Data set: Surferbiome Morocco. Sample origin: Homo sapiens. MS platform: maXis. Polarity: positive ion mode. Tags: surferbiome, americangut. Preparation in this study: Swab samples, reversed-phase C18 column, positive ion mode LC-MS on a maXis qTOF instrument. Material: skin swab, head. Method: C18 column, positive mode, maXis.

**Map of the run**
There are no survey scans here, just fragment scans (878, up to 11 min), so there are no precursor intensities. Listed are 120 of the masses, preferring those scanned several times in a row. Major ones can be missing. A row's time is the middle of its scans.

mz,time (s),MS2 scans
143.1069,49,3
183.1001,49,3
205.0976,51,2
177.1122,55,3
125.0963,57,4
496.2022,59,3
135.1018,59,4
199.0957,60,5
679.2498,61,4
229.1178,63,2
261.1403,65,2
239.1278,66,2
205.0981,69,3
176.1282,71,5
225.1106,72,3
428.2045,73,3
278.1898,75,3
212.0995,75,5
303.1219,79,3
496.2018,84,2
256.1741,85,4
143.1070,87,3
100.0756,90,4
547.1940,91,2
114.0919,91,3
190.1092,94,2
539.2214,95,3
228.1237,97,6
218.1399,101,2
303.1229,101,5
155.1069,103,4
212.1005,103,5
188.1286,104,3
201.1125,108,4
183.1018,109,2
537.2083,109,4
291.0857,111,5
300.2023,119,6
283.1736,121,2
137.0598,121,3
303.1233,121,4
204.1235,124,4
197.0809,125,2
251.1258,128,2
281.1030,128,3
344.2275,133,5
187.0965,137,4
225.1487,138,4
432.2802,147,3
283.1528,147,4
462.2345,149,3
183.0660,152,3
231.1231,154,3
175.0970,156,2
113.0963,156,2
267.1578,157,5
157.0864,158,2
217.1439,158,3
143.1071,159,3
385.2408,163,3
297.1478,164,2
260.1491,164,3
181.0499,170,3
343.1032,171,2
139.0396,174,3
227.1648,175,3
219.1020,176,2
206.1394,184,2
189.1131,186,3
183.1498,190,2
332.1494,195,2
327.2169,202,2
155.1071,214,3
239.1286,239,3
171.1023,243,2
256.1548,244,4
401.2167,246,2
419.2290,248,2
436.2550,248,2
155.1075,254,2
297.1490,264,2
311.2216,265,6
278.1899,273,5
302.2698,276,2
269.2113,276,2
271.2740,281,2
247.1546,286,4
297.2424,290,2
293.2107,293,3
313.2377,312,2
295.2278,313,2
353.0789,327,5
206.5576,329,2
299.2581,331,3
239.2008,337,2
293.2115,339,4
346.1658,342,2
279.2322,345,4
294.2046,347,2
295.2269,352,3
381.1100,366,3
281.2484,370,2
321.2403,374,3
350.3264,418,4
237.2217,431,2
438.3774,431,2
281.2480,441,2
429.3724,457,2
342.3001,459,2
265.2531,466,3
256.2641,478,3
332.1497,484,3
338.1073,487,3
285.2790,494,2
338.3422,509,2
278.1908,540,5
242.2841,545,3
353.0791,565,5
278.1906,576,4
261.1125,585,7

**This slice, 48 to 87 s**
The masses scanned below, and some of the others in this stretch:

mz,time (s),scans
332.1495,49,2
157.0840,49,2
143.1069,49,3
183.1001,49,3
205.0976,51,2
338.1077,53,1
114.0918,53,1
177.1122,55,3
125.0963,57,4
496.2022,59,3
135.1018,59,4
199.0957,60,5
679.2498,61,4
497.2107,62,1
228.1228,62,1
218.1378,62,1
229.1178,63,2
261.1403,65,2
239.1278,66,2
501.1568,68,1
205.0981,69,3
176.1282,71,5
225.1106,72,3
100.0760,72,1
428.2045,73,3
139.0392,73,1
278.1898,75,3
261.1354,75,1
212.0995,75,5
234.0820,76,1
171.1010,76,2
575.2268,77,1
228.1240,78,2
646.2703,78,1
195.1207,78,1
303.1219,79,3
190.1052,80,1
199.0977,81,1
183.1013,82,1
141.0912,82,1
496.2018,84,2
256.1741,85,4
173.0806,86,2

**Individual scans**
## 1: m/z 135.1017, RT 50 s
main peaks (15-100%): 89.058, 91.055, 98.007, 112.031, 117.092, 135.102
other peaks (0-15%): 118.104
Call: Ion C6H15O3+, likely [M+H]+ of C6H14O3; structure open.

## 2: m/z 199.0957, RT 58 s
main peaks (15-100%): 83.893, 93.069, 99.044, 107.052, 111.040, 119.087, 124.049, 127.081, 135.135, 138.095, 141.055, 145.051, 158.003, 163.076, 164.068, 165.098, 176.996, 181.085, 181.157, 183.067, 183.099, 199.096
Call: Neutral losses: H2O to 181.085, 2 H2O to 163.076. No confident formula. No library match.

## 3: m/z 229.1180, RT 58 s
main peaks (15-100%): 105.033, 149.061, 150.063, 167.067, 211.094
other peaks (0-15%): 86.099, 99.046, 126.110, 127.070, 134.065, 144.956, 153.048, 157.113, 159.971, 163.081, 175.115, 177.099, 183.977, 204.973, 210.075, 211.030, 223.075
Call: No confident formula. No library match.

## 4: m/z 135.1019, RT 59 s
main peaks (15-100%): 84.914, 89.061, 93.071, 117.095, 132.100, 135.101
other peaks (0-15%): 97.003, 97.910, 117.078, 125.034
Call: Ion C6H15O3+, likely [M+H]+ of C6H14O3; structure open.

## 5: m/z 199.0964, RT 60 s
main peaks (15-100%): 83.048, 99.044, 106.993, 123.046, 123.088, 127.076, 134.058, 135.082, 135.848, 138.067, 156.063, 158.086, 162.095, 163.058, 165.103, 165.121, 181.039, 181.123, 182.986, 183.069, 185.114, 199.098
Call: Ion formula probably C10H15O4+. A better scan would help confirm this. Much of the strong signal is not assigned to this ion.

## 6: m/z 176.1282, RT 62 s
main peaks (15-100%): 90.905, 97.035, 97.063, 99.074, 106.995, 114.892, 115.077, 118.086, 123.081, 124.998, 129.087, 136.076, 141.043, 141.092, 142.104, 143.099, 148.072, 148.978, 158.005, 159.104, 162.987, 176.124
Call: Ion formula probably C8H18NO3+. Much of the strong signal is not assigned to this ion.

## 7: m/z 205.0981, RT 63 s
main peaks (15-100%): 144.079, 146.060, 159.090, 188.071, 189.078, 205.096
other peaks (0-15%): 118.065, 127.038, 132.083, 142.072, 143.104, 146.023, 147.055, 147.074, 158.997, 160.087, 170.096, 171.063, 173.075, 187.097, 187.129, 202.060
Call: Ion C11H13N2O2+, likely [M+H]+ of C11H12N2O2; structure open.
Possible structures for C11H12N2O2 [M+H]+ (probability):
- Tryptophan, NC(Cc1c[nH]c2ccccc12)C(=O)O 0.25
- 2-(1H-indol-3-ylmethylamino)acetic acid, O=C(O)CNCc1c[nH]c2ccccc12 0.12
- something else 0.63
Fragment ions:
- 188.071 C11H10NO2+ (NH3 lost)
- 147.055 C8H7N2O+ (C3H6O lost)
- 146.060 C9H8NO+ (C2H5NO lost)
- 132.083 C9H10N+ (C2H3NO2 lost)
- 118.065 C8H8N+ (C3H5NO2 lost)

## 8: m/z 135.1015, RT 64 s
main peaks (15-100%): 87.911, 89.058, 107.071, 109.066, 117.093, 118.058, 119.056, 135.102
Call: The ion is C6H15O3+. A better scan would help confirm this. Much of the strong signal is not assigned to this ion.

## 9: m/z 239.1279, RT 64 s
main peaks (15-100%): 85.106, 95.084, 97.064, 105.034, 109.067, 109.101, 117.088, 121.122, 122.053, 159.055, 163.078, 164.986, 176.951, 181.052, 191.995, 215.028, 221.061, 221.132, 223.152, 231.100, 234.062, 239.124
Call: Ion formula probably C13H19O4+. A better scan would help confirm this. Much of the strong signal is not assigned to this ion.

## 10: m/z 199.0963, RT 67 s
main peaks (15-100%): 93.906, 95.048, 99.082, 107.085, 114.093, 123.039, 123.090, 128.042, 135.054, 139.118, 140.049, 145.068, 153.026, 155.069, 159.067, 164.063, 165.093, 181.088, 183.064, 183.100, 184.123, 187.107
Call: The ion is C10H15O4+. A better scan would help confirm this. Much of the strong signal is not assigned to this ion.

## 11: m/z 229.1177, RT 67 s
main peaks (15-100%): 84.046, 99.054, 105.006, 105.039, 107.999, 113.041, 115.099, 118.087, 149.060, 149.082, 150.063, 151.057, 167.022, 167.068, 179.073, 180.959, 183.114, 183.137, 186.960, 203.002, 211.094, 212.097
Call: Neutral losses: CH2O2 to 183.114. Small ions: 118.087 C5H12NO2+, 84.046 C4H6NO+. No confident formula. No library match.

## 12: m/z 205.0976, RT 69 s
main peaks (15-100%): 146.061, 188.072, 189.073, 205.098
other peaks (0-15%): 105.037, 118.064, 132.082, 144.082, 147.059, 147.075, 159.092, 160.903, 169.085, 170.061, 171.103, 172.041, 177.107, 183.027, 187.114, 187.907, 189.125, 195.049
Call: Ion C11H13N2O2+, likely [M+H]+ of C11H12N2O2; structure open.
Possible structures for C11H12N2O2 [M+H]+ (probability):
- Tryptophan, NC(Cc1c[nH]c2ccccc12)C(=O)O 0.25
- 2-(1H-indol-3-ylmethylamino)acetic acid, O=C(O)CNCc1c[nH]c2ccccc12 0.03
- something else 0.72
Fragment ions:
- 205.098 C11H13N2O2+ precursor
- 188.072 C11H10NO2+ (NH3 lost)
- 170.061 C11H8NO+ (H2O + NH3 lost)
- 159.092 C10H11N2+ (CH2O2 lost)
- 146.061 C9H8NO+ (C2H5NO lost)
- 144.082 C10H10N+ (CH3NO2 lost)
- 132.082 C9H10N+ (C2H3NO2 lost)

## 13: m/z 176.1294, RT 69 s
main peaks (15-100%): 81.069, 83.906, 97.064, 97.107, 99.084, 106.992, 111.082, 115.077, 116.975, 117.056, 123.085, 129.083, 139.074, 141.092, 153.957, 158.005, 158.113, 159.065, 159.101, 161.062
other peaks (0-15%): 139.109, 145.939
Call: The ion is C8H18NO3+.

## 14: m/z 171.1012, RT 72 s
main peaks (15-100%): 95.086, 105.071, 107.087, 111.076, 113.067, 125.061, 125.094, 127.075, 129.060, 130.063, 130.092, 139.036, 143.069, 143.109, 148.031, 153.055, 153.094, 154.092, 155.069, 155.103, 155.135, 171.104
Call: Ion formula probably C9H15O3+. A better scan would help confirm this.

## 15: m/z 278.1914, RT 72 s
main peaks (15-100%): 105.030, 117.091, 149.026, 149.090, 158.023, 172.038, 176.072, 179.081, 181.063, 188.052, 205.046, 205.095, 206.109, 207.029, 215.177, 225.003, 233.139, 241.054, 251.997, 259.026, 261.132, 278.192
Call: Ion formula probably C20H24N+. A better scan would help confirm this. Much of the strong signal is not assigned to this ion.

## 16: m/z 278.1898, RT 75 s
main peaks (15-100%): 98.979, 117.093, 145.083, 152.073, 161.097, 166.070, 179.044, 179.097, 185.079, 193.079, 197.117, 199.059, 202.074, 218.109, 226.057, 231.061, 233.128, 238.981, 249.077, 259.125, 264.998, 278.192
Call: Ion formula probably C20H24N+. A better scan would help confirm this. Much of the strong signal is not assigned to this ion.

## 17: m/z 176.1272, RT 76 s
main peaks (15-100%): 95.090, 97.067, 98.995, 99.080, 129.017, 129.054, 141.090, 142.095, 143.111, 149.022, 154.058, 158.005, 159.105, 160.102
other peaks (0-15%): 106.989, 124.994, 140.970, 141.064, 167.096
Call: The ion is C8H18NO3+. A better scan would help confirm this.

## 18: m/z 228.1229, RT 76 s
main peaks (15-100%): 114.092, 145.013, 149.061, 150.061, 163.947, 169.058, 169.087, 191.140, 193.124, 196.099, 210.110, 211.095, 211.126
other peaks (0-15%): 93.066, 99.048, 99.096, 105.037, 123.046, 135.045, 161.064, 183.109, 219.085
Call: Ion formula probably C11H18NO4+. A better scan would help confirm this.

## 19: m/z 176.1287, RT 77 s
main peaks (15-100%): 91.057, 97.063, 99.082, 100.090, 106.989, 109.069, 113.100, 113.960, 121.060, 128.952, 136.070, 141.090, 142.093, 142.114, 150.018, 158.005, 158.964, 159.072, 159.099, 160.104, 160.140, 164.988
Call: Ion formula probably C8H18NO3+. Much of the strong signal is not assigned to this ion.

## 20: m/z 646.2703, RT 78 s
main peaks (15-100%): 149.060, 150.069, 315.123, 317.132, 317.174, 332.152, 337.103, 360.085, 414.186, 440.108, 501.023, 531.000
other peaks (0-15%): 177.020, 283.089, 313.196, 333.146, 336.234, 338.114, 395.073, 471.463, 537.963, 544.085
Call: [2M+NH4]+ of C18H18O5; best candidate, uncertain: Diethylene glycol dibenzoate, O=C(OCCOCCOC(=O)c1ccccc1)c1ccccc1. Another ion of the same compound would help confirm this.
Fragment ions:
- 338.114 C12H20NO10+
- 336.234 C23H30NO+
- 332.152 C18H22NO5+
- 315.123 C18H19O5+
- 313.196 C24H25+
- 177.020 C9H5O4+
- 149.060 C9H9O2+

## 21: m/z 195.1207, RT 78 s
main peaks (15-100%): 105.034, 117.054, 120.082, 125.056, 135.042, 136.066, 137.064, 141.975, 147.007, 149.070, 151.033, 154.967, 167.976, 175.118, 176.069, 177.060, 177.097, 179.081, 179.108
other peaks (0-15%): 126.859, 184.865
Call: No confident formula. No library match.

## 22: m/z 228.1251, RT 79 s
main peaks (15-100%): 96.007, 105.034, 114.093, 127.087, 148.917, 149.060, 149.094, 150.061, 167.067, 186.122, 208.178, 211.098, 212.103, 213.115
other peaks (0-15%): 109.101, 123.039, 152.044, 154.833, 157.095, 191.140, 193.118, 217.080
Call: Ion formula probably C11H18NO4+.

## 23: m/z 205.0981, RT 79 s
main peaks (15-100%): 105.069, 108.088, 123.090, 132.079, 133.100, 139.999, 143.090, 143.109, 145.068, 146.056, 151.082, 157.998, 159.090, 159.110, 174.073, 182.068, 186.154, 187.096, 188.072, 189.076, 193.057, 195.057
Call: Ion formula probably C11H13N2O2+. Much of the strong signal is not assigned to this ion.

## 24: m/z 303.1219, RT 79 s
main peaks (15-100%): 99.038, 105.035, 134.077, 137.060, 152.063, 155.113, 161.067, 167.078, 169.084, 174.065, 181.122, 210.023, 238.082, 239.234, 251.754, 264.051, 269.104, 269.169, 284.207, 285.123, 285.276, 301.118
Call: Ion formula probably C17H19O5+. A better scan would help confirm this. Much of the strong signal is not assigned to this ion.

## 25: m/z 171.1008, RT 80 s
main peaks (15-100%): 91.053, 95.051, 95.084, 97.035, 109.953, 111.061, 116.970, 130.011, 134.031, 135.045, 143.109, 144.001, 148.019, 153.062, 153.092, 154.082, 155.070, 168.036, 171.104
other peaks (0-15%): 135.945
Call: Ion formula probably C9H15O3+. A better scan would help confirm this.

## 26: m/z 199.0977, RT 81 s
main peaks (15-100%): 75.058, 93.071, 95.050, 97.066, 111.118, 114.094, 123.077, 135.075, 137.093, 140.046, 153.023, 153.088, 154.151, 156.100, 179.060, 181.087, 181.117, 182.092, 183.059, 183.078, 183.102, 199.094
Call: Neutral losses: H2O to 181.087. Small ions: 111.118 C8H15+, 93.071 C7H9+. No confident formula. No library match.

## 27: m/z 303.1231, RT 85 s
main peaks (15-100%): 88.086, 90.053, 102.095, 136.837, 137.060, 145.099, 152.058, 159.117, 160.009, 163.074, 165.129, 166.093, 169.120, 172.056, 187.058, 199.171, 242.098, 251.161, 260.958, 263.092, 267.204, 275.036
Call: Ion formula probably C17H19O5+. A better scan would help confirm this. Much of the strong signal is not assigned to this ion.

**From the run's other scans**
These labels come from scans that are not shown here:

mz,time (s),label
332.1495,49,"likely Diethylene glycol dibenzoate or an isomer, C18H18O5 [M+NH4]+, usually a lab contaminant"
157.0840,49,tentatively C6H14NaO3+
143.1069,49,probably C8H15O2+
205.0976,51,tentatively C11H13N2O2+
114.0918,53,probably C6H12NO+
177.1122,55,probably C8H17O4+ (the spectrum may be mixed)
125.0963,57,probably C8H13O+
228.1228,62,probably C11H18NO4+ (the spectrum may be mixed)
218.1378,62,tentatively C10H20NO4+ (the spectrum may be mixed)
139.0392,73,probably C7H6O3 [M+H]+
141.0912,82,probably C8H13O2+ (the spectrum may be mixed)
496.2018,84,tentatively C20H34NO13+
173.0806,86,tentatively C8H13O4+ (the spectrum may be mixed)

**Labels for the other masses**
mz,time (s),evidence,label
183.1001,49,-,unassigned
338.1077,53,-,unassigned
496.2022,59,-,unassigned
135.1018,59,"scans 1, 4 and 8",probably C6H14O3 [M+H]+
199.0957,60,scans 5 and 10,tentatively C10H15O4+ (the spectrum may be mixed)
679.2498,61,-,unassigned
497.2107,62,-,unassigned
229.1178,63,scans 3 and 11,unassigned
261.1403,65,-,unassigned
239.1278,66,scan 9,tentatively C13H19O4+ (the spectrum may be mixed)
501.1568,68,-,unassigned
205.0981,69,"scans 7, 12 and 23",probably C11H12N2O2 [M+H]+
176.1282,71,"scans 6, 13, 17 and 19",tentatively C8H18NO3+ (the spectrum may be mixed)
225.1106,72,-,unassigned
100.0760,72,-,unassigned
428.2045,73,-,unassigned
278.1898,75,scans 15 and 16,tentatively C20H24N+ (the spectrum may be mixed)
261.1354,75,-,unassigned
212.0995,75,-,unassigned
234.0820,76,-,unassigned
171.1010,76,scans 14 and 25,tentatively C9H15O3+
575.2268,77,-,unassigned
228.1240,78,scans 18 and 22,tentatively C11H18NO4+
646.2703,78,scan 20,"tentatively Diethylene glycol dibenzoate, C18H18O5 [2M+NH4]+, usually a lab contaminant"
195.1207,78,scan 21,unassigned
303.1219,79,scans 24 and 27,tentatively C17H19O5+ (the spectrum may be mixed)
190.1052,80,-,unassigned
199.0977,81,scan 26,unassigned
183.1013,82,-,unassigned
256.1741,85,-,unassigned